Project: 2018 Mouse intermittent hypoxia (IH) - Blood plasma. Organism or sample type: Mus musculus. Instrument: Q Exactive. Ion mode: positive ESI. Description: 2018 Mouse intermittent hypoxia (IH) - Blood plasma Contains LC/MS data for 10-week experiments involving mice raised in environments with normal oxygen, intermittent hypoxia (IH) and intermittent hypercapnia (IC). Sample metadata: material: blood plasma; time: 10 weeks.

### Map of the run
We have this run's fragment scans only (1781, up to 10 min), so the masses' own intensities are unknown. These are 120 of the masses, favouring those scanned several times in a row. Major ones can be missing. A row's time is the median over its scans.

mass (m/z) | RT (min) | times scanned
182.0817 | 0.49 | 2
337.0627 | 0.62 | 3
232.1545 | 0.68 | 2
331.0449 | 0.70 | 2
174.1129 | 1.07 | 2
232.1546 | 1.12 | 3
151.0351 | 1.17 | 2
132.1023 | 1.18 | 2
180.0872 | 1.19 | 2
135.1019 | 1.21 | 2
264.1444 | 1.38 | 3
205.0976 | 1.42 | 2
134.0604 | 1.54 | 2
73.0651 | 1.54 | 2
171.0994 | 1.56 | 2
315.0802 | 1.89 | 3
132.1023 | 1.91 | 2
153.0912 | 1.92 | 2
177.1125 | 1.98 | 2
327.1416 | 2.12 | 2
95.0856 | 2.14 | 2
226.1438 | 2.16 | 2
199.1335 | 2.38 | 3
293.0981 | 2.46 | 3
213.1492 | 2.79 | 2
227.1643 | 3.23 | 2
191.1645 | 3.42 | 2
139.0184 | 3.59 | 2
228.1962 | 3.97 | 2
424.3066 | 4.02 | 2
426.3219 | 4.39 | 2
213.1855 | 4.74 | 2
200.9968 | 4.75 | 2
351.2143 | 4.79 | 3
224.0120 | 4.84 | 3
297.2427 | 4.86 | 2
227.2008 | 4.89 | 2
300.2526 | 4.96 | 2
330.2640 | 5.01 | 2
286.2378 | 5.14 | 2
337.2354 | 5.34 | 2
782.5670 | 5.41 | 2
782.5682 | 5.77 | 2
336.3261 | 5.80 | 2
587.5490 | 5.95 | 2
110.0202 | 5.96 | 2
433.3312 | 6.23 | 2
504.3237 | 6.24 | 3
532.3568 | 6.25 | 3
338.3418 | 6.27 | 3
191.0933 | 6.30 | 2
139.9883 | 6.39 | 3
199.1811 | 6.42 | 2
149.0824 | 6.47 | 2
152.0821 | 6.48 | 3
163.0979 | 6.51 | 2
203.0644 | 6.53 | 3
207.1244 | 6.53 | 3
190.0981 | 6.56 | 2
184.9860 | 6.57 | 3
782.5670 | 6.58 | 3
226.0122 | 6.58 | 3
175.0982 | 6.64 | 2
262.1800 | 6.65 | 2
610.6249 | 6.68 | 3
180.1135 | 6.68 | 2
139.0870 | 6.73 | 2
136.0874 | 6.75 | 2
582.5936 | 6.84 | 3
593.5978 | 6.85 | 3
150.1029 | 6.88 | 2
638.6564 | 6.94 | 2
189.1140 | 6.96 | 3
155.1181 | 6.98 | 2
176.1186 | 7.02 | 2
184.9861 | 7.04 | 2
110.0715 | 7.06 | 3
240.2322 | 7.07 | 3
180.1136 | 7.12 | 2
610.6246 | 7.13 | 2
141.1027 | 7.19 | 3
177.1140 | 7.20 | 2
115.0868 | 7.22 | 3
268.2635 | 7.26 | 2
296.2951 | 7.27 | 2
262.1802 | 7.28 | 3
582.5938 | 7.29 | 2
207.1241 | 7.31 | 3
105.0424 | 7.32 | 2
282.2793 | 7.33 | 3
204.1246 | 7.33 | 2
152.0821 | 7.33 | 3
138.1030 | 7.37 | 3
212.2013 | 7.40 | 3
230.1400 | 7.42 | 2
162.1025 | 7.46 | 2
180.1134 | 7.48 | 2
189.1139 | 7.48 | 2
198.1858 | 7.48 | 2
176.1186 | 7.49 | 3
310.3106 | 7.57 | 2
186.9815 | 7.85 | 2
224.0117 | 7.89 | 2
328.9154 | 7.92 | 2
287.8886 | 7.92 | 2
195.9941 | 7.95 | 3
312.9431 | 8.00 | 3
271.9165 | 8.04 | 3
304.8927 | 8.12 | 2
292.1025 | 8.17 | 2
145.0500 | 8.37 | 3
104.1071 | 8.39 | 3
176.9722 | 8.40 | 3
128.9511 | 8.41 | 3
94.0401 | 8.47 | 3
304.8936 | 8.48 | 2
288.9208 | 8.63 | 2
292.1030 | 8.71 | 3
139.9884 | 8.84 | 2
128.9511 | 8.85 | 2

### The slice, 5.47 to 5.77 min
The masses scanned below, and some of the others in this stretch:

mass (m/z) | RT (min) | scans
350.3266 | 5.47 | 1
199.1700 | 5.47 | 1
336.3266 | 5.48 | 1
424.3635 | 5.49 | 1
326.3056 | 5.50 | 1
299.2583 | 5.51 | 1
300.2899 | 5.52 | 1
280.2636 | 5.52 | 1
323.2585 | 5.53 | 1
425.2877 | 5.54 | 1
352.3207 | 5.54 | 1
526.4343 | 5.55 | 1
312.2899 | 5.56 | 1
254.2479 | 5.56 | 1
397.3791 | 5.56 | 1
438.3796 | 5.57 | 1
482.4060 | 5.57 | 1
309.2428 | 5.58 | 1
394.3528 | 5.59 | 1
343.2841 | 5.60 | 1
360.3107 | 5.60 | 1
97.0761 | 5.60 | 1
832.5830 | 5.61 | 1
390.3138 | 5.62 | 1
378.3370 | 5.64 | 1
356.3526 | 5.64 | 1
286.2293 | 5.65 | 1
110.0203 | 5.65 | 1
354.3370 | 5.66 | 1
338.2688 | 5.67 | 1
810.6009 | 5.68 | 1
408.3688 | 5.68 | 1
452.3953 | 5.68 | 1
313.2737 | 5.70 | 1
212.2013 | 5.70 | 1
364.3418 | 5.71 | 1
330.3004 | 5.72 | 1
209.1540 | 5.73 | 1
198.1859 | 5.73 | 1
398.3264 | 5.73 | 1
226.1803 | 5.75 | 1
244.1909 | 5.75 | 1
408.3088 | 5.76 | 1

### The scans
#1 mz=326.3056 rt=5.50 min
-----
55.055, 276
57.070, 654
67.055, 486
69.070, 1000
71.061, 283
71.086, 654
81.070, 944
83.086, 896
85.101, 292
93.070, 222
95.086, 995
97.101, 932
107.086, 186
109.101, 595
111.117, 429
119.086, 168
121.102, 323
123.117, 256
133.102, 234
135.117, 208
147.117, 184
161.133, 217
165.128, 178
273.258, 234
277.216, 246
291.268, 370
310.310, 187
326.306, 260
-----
The ion is C20H40NO2+.
Annotated peaks:
- 326.306 C20H40NO2+ precursor
- 291.268 C20H35O+ (loss of H2O + NH3)
- 273.258 C20H33+ (loss of 2 H2O + NH3)
- 165.128 C11H17O+
- 161.133 C12H17+
- 147.117 C11H15+
- 135.117 C10H15+
- 133.102 C10H13+
- 123.117 C9H15+
- 121.102 C9H13+
- 119.086 C9H11+
- 111.117 C8H15+
- 109.101 C8H13+
- 107.086 C8H11+
- 97.101 C7H13+
- 95.086 C7H11+
- 93.070 C7H9+
- 85.101 C6H13+
- 83.086 C6H11+
- 81.070 C6H9+
- 71.086 C5H11+
- 69.070 C5H9+
- 67.055 C5H7+
- 57.070 C4H9+
- 55.055 C4H7+

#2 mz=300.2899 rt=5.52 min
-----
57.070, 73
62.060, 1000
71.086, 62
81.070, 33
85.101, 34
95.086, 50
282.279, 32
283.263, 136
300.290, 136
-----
[M+H]+ of Palmitoylethanolamide (C18H37NO2); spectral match. CCCCCCCCCCCCCCCC(=O)NCCO Branching and double-bond position are not determined by this spectrum. (Organic acids and derivatives > Carboximidic acids and derivatives).
Annotated peaks:
- 300.290 C18H38NO2+ precursor
- 283.263 C18H35O2+ (loss of NH3)
- 282.279 C18H36NO+ (loss of H2O)
- 95.086 C7H11+
- 85.101 C6H13+
- 81.070 C6H9+
- 71.086 C5H11+
- 62.060 C2H8NO+
- 57.070 C4H9+

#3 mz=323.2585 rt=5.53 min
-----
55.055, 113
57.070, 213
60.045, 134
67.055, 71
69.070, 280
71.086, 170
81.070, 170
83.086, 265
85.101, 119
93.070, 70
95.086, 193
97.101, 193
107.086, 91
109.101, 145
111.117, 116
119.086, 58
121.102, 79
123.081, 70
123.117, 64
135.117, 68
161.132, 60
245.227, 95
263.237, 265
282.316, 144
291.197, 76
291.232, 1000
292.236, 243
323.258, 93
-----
The ion is C20H35O3+.
Annotated peaks:
- 323.258 C20H35O3+ precursor
- 291.232 C19H31O2+ (loss of CH4O)
- 263.237 C18H31O+ (loss of C2H4O2)
- 245.227 C18H29+ (loss of C2H6O3)
- 161.132 C12H17+
- 135.117 C10H15+
- 123.117 C9H15+
- 123.081 C8H11O+
- 121.102 C9H13+
- 119.086 C9H11+
- 111.117 C8H15+
- 109.101 C8H13+
- 107.086 C8H11+
- 97.101 C7H13+
- 95.086 C7H11+
- 93.070 C7H9+
- 85.101 C6H13+
- 83.086 C6H11+
- 81.070 C6H9+
- 71.086 C5H11+
- 69.070 C5H9+
- 67.055 C5H7+
- 57.070 C4H9+
- 55.055 C4H7+

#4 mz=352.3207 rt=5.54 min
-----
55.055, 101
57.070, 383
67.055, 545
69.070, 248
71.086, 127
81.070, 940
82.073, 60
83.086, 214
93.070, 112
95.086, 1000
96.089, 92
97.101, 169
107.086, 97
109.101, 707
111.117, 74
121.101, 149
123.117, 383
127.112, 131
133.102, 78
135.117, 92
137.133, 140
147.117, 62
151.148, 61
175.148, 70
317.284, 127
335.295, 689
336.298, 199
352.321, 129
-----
The ion is C22H42NO2+. Class: Fatty Acyls.
Annotated peaks:
- 352.321 C22H42NO2+ precursor
- 335.295 C22H39O2+ (loss of NH3)
- 317.284 C22H37O+ (loss of H2O + NH3)
- 175.148 C13H19+
- 151.148 C11H19+
- 147.117 C11H15+
- 137.133 C10H17+
- 135.117 C10H15+
- 133.102 C10H13+
- 127.112 C8H15O+
- 123.117 C9H15+
- 121.101 C9H13+
- 111.117 C8H15+
- 109.101 C8H13+
- 107.086 C8H11+
- 97.101 C7H13+
- 95.086 C7H11+
- 93.070 C7H9+
- 83.086 C6H11+
- 81.070 C6H9+
- 71.086 C5H11+
- 69.070 C5H9+
- 67.055 C5H7+
- 57.070 C4H9+
- 55.055 C4H7+

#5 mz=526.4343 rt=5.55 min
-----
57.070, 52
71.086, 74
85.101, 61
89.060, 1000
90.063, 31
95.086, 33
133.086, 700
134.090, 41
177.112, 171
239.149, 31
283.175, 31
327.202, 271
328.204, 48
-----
C27H60NO8+; most likely C27H56O8 as [M+NH4]+. No structure assigned. Class: Organooxygen compounds.
Ranked candidates for C27H56O8 [M+NH4]+:
- CCCCCCCCCCCCCOCCOCCOCCOCCOCCOCCOCCO, p=19%
- CCCCCCCCCCCC(C)OCCOCCOCCOCCOCCOCCOCCO (in silico), p=10%
- something else, p=71%
Annotated peaks:
- 327.202 C14H31O8+
- 85.101 C6H13+
- 71.086 C5H11+
- 57.070 C4H9+

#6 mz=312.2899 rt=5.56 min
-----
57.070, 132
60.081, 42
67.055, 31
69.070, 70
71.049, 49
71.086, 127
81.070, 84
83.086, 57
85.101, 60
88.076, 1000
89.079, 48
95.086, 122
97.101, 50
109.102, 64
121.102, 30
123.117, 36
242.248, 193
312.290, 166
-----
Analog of C15-HSL (CCCCCCCCCCCCCCC(=O)NC1CCOC1=O); mass difference -13.9793, +H2 -O. Likely C19H37NO2, observed as [M+H]+. Probably a carbonyl reduced to CH2; the site is not known. The link is tentative.
Annotated peaks:
- 312.290 C19H38NO2+ precursor
- 123.117 C9H15+
- 109.102 C8H13+
- 97.101 C7H13+
- 95.086 C7H11+
- 88.076 C4H10NO+
- 85.101 C6H13+
- 83.086 C6H11+
- 81.070 C6H9+
- 71.086 C5H11+
- 71.049 C4H7O+
- 69.070 C5H9+
- 67.055 C5H7+
- 60.081 C3H10N+
- 57.070 C4H9+

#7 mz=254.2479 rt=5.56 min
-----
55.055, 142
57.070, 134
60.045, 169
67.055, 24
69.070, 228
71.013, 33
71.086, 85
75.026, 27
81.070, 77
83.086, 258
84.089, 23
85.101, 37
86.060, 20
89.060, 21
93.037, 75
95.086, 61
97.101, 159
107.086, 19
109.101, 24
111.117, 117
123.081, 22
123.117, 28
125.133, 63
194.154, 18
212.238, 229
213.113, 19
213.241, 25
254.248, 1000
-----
C16H32NO+; most likely C16H31NO as [M+H]+. No structure assigned.
Annotated peaks:
- 254.248 C16H32NO+ precursor
- 212.238 C14H30N+ (loss of C2H2O)
- 125.133 C9H17+
- 123.117 C9H15+
- 123.081 C8H11O+
- 111.117 C8H15+
- 109.101 C8H13+
- 107.086 C8H11+
- 97.101 C7H13+
- 95.086 C7H11+
- 86.060 C4H8NO+
- 85.101 C6H13+
- 83.086 C6H11+
- 81.070 C6H9+
- 71.086 C5H11+
- 69.070 C5H9+
- 67.055 C5H7+
- 60.045 C2H6NO+
- 57.070 C4H9+
- 55.055 C4H7+

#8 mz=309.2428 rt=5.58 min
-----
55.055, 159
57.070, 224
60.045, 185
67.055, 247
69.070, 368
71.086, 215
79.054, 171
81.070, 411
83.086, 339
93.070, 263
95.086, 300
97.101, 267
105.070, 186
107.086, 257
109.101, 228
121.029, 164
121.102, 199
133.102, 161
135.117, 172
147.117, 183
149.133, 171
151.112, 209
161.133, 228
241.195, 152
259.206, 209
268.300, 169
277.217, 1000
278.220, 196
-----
The ion is C19H33O3+. Class: Fatty Acyls.
Annotated peaks:
- 277.217 C18H29O2+ (loss of CH4O)
- 259.206 C18H27O+
- 241.195 C18H25+
- 161.133 C12H17+
- 151.112 C10H15O+
- 149.133 C11H17+
- 147.117 C11H15+
- 135.117 C10H15+
- 133.102 C10H13+
- 121.102 C9H13+
- 121.029 C7H5O2+
- 109.101 C8H13+
- 107.086 C8H11+
- 105.070 C8H9+
- 97.101 C7H13+
- 95.086 C7H11+
- 93.070 C7H9+
- 83.086 C6H11+
- 81.070 C6H9+
- 79.054 C6H7+
- 71.086 C5H11+
- 69.070 C5H9+
- 67.055 C5H7+
- 57.070 C4H9+
- 55.055 C4H7+

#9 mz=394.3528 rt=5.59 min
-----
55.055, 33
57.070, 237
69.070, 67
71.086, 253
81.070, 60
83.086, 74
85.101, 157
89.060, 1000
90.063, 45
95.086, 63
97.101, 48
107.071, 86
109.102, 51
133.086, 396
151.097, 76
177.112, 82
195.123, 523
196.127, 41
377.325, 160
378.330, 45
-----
C21H48NO5+; most likely C21H44O5 as [M+NH4]+. No structure assigned. Class: Organooxygen compounds.
Annotated peaks:
- 377.325 C21H45O5+ (loss of NH3)
- 195.123 C8H19O5+
- 151.097 C6H15O4+
- 109.102 C8H13+
- 107.071 C4H11O3+
- 97.101 C7H13+
- 95.086 C7H11+
- 85.101 C6H13+
- 83.086 C6H11+
- 81.070 C6H9+
- 71.086 C5H11+
- 69.070 C5H9+
- 57.070 C4H9+

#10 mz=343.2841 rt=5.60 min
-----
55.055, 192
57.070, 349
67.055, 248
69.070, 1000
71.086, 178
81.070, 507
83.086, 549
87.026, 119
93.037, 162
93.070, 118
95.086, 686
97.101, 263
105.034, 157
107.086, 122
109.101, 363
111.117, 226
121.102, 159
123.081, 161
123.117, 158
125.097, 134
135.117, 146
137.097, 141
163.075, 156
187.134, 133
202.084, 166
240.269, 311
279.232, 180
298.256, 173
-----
Level 3: related to FA 16:1, with +C4H8O2 (+88.0524 Da). So [M+H]+ of C20H38O4. Treat the relationship as a lead only.
Annotated peaks:
- 187.134 C10H19O3+
- 135.117 C10H15+
- 125.097 C8H13O+
- 123.117 C9H15+
- 121.102 C9H13+
- 111.117 C8H15+
- 109.101 C8H13+
- 107.086 C8H11+
- 97.101 C7H13+
- 95.086 C7H11+
- 93.070 C7H9+
- 83.086 C6H11+
- 81.070 C6H9+
- 71.086 C5H11+
- 69.070 C5H9+
- 67.055 C5H7+
- 57.070 C4H9+
- 55.055 C4H7+

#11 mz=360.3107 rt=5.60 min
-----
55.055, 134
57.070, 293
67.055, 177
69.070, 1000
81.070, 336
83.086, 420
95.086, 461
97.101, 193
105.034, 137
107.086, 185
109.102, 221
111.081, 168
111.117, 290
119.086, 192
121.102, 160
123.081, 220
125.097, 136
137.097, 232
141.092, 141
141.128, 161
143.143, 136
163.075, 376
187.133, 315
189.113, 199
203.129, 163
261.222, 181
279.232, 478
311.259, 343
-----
Appears at about the same time as scan 10, and the two masses fit one molecule, C20H38O4, as [M+H]+ there and [M+NH4]+ here. So this ion is probably C20H42NO4+.
Annotated peaks:
- 311.259 C19H35O3+
- 279.232 C18H31O2+
- 261.222 C18H29O+
- 203.129 C10H19O4+
- 189.113 C9H17O4+
- 187.133 C10H19O3+
- 143.143 C9H19O+
- 141.128 C9H17O+
- 141.092 C8H13O2+
- 137.097 C9H13O+
- 125.097 C8H13O+
- 123.081 C8H11O+
- 121.102 C9H13+
- 119.086 C9H11+
- 111.117 C8H15+
- 111.081 C7H11O+
- 109.102 C8H13+
- 107.086 C8H11+
- 105.034 C7H5O+
- 97.101 C7H13+
- 95.086 C7H11+
- 83.086 C6H11+
- 81.070 C6H9+
- 69.070 C5H9+
- 67.055 C5H7+
- 57.070 C4H9+
- 55.055 C4H7+

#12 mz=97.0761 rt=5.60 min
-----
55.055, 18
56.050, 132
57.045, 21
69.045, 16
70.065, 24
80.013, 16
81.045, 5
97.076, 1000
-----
The ion is C5H9N2+. Class: Azoles.
Annotated peaks:
- 97.076 C5H9N2+ precursor
- 70.065 C4H8N+ (loss of HCN)
- 69.045 C3H5N2+ (loss of C2H4)
- 57.045 C2H5N2+ (loss of C3H4)
- 56.050 C3H6N+ (loss of C2H3N)
- 55.055 C4H7+ (loss of CH2N2)

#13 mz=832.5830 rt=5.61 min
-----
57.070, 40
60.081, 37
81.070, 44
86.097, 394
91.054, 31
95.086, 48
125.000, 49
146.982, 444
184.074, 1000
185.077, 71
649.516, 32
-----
Best ion formula, uncertain: C46H84NNaO8P+. Class: Glycerophospholipids.
Annotated peaks:
- 146.982 C2H5NaO4P+
- 95.086 C7H11+
- 86.097 C5H12N+
- 81.070 C6H9+

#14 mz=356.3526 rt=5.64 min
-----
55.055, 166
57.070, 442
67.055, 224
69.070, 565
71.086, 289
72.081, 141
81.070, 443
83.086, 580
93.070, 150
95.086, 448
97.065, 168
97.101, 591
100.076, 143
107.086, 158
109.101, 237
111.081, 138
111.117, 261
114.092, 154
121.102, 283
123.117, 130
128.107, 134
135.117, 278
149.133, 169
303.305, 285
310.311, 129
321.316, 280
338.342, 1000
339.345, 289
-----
C22H46NO2+; most likely C22H45NO2 as [M+H]+. No structure assigned. Class: Fatty Acyls.
Annotated peaks:
- 338.342 C22H44NO+ (loss of H2O)
- 321.316 C22H41O+ (loss of H2O + NH3)
- 310.311 C20H40NO+ (loss of C2H6O)
- 303.305 C22H39+ (loss of 2 H2O + NH3)
- 149.133 C11H17+
- 135.117 C10H15+
- 128.107 C7H14NO+
- 123.117 C9H15+
- 121.102 C9H13+
- 114.092 C6H12NO+
- 111.117 C8H15+
- 111.081 C7H11O+
- 109.101 C8H13+
- 107.086 C8H11+
- 100.076 C5H10NO+
- 97.101 C7H13+
- 97.065 C6H9O+
- 95.086 C7H11+
- 93.070 C7H9+
- 83.086 C6H11+
- 81.070 C6H9+
- 72.081 C4H10N+
- 71.086 C5H11+
- 69.070 C5H9+
- 67.055 C5H7+
- 57.070 C4H9+
- 55.055 C4H7+

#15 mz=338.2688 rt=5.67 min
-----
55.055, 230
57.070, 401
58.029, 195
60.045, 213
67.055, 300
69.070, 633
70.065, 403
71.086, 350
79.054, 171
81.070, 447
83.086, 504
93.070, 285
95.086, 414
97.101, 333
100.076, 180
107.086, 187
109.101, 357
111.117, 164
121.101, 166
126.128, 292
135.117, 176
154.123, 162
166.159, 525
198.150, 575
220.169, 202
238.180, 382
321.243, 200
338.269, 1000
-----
The ion is C20H36NO3+.
Annotated peaks:
- 338.269 C20H36NO3+ precursor
- 321.243 C20H33O3+ (loss of NH3)
- 238.180 C14H24NO2+
- 220.169 C14H22NO+
- 198.150 C11H20NO2+
- 166.159 C11H20N+
- 154.123 C9H16NO+
- 135.117 C10H15+
- 126.128 C8H16N+
- 121.101 C9H13+
- 111.117 C8H15+
- 109.101 C8H13+
- 107.086 C8H11+
- 100.076 C5H10NO+
- 97.101 C7H13+
- 95.086 C7H11+
- 93.070 C7H9+
- 83.086 C6H11+
- 81.070 C6H9+
- 79.054 C6H7+
- 71.086 C5H11+
- 70.065 C4H8N+
- 69.070 C5H9+
- 67.055 C5H7+
- 60.045 C2H6NO+
- 58.029 C2H4NO+
- 57.070 C4H9+
- 55.055 C4H7+

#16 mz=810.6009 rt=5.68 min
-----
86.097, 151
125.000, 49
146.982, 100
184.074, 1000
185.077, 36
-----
C46H85NO8P+; most likely C46H84NO8P as [M+H]+. No structure assigned. Class: Glycerophospholipids.
Annotated peaks:
- 184.074 C5H15NO4P+
- 125.000 C2H6O4P+
- 86.097 C5H12N+

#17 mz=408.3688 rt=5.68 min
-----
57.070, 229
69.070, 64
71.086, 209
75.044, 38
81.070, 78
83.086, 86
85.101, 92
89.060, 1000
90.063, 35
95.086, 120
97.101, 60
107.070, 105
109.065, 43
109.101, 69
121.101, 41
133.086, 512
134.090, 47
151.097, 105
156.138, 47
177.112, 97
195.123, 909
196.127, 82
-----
[M+NH4]+ of C22H46O5; a weak lead is 2-[2-[2-(2-tetradecoxyethoxy)ethoxy]ethoxy]ethanol, CCCCCCCCCCCCCCOCCOCCOCCOCCO or something close to it. Class: Organooxygen compounds.
Annotated peaks:
- 195.123 C8H19O5+
- 156.138 C9H18NO+
- 151.097 C6H15O4+
- 121.101 C9H13+
- 109.101 C8H13+
- 109.065 C7H9O+
- 107.070 C4H11O3+
- 97.101 C7H13+
- 95.086 C7H11+
- 85.101 C6H13+
- 83.086 C6H11+
- 81.070 C6H9+
- 71.086 C5H11+
- 69.070 C5H9+
- 57.070 C4H9+

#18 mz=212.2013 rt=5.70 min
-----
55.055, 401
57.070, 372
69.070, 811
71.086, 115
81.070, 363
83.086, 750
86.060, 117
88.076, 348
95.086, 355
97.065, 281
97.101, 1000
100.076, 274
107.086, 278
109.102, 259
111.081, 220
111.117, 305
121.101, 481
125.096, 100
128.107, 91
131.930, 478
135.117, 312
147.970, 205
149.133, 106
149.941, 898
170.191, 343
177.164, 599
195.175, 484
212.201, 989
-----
The ion is C13H26NO+.
Annotated peaks:
- 212.201 C13H26NO+ precursor
- 195.175 C13H23O+ (loss of NH3)
- 177.164 C13H21+ (loss of H2O + NH3)
- 170.191 C11H24N+ (loss of C2H2O)
- 149.133 C11H17+
- 135.117 C10H15+
- 128.107 C7H14NO+ (loss of C6H12)
- 125.096 C8H13O+ (loss of C5H13N)
- 111.117 C8H15+
- 111.081 C7H11O+
- 109.102 C8H13+
- 107.086 C8H11+
- 100.076 C5H10NO+
- 97.101 C7H13+
- 97.065 C6H9O+
- 95.086 C7H11+
- 88.076 C4H10NO+
- 86.060 C4H8NO+
- 83.086 C6H11+
- 81.070 C6H9+
- 71.086 C5H11+
- 69.070 C5H9+
- 57.070 C4H9+
- 55.055 C4H7+

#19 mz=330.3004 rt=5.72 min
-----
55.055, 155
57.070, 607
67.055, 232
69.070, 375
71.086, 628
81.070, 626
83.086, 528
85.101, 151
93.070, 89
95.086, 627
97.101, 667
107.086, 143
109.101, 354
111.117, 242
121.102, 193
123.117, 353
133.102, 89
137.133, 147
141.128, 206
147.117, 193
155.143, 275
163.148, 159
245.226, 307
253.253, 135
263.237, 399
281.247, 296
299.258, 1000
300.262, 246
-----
The ion is C19H40NO3+.
Annotated peaks:
- 299.258 C18H35O3+ (loss of CH5N)
- 281.247 C18H33O2+
- 263.237 C18H31O+
- 253.253 C17H33O+ (loss of C2H7NO2)
- 245.226 C18H29+
- 163.148 C12H19+
- 155.143 C10H19O+
- 147.117 C11H15+
- 141.128 C9H17O+
- 137.133 C10H17+
- 133.102 C10H13+
- 123.117 C9H15+
- 121.102 C9H13+
- 111.117 C8H15+
- 109.101 C8H13+
- 107.086 C8H11+
- 97.101 C7H13+
- 95.086 C7H11+
- 93.070 C7H9+
- 85.101 C6H13+
- 83.086 C6H11+
- 81.070 C6H9+
- 71.086 C5H11+
- 69.070 C5H9+
- 67.055 C5H7+
- 57.070 C4H9+
- 55.055 C4H7+

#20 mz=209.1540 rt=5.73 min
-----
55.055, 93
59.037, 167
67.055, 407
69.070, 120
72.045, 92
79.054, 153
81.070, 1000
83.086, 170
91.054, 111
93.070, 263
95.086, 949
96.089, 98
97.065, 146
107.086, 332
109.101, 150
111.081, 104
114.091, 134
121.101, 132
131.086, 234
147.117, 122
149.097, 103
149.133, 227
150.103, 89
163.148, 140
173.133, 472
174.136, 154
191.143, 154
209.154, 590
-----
The ion is C13H21O2+.
Annotated peaks:
- 209.154 C13H21O2+ precursor
- 191.143 C13H19O+ (loss of H2O)
- 173.133 C13H17+ (loss of 2 H2O)
- 163.148 C12H19+ (loss of CH2O2)
- 149.133 C11H17+ (loss of C2H4O2)
- 149.097 C10H13O+ (loss of C3H8O)
- 147.117 C11H15+ (loss of C2H6O2)
- 131.086 C10H11+
- 121.101 C9H13+ (loss of C4H8O2)
- 111.081 C7H11O+ (loss of C6H10O)
- 109.101 C8H13+
- 107.086 C8H11+
- 97.065 C6H9O+
- 95.086 C7H11+
- 93.070 C7H9+
- 91.054 C7H7+
- 83.086 C6H11+
- 81.070 C6H9+
- 79.054 C6H7+
- 69.070 C5H9+
- 67.055 C5H7+
- 55.055 C4H7+

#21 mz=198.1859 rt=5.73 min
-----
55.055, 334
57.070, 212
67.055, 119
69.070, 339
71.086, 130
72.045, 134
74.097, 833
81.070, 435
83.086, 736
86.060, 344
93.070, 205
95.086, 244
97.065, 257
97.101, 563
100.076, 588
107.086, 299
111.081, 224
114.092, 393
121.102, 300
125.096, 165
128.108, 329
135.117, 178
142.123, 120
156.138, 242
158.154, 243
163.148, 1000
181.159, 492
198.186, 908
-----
The ion is C12H24NO+.
Annotated peaks:
- 198.186 C12H24NO+ precursor
- 181.159 C12H21O+ (loss of NH3)
- 163.148 C12H19+ (loss of H2O + NH3)
- 158.154 C9H20NO+ (loss of C3H4)
- 156.138 C9H18NO+ (loss of C3H6)
- 142.123 C8H16NO+ (loss of C4H8)
- 135.117 C10H15+
- 128.108 C7H14NO+ (loss of C5H10)
- 125.096 C8H13O+ (loss of C4H11N)
- 121.102 C9H13+
- 114.092 C6H12NO+ (loss of C6H12)
- 111.081 C7H11O+ (loss of C5H13N)
- 107.086 C8H11+
- 100.076 C5H10NO+ (loss of C7H14)
- 97.101 C7H13+
- 97.065 C6H9O+
- 95.086 C7H11+
- 93.070 C7H9+
- 86.060 C4H8NO+
- 83.086 C6H11+
- 81.070 C6H9+
- 74.097 C4H12N+
- 72.045 C3H6NO+
- 71.086 C5H11+
- 69.070 C5H9+
- 67.055 C5H7+
- 57.070 C4H9+
- 55.055 C4H7+

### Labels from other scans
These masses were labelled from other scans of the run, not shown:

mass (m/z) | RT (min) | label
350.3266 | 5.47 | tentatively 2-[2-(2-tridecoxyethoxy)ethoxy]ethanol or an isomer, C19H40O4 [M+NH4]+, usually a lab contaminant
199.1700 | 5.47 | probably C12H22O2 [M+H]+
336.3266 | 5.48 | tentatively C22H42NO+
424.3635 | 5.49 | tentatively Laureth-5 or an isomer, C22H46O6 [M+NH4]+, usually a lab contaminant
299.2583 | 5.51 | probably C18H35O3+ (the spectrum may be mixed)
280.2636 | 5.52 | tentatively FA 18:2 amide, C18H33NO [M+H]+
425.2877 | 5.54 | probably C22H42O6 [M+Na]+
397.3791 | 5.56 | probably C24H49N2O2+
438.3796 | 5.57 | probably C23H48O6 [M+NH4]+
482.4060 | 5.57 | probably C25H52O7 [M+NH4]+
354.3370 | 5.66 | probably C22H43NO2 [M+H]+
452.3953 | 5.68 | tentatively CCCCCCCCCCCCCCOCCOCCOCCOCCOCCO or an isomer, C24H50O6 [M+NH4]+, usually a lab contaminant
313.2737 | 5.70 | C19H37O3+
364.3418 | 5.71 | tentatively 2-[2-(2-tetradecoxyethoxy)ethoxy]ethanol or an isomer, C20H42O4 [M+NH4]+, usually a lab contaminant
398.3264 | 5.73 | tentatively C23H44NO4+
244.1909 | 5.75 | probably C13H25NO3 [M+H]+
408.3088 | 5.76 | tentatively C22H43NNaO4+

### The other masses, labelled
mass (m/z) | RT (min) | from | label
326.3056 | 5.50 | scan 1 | C20H40NO2+
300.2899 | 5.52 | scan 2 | putatively Palmitoylethanolamide or an isomer, C18H37NO2 [M+H]+
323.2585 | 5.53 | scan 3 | C20H35O3+
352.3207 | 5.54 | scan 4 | C22H42NO2+
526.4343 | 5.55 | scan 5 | probably C27H56O8 [M+NH4]+
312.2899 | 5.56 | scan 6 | probably C19H37NO2 [M+H]+
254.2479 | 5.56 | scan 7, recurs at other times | probably C16H31NO [M+H]+ (perhaps background, or a peak's tail)
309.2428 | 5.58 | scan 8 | C19H33O3+
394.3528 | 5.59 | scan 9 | probably C21H44O5 [M+NH4]+
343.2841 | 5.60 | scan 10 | probably C20H38O4 [M+H]+
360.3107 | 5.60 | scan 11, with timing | probably [M+NH4]+ of the molecule that gives 343.2841 (C20H38O4)
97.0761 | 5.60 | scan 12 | C5H9N2+
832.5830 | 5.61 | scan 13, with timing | probably [M+Na]+ of the molecule that gives 810.6009 (C46H84NO8P)
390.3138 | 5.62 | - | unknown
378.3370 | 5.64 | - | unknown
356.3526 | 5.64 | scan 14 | probably C22H45NO2 [M+H]+
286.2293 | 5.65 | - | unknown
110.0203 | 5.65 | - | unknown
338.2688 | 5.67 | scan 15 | C20H36NO3+
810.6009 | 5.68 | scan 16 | probably C46H84NO8P [M+H]+
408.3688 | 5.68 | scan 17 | tentatively 2-[2-[2-(2-tetradecoxyethoxy)ethoxy]ethoxy]ethanol or an isomer, C22H46O5 [M+NH4]+, usually a lab contaminant
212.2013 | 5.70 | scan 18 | C13H26NO+
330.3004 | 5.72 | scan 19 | C19H40NO3+
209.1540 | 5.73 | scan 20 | C13H21O2+
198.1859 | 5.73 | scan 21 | C12H24NO+
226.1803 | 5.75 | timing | probably [M+H-H2O]+ of the molecule that gives 244.1909 (C13H25NO3)

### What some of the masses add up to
- At 5.60 min, 2 masses probably come from one molecule, C20H38O4: 343.2841 [M+H]+ and 360.3107 [M+NH4]+.
- At 5.68 min, 2 masses probably come from one molecule, C46H84NO8P: 810.6009 [M+H]+ and 832.5830 [M+Na]+.
- At 5.75 min, 2 masses probably come from one molecule, C13H25NO3: 244.1909 [M+H]+ and 226.1803 [M+H-H2O]+.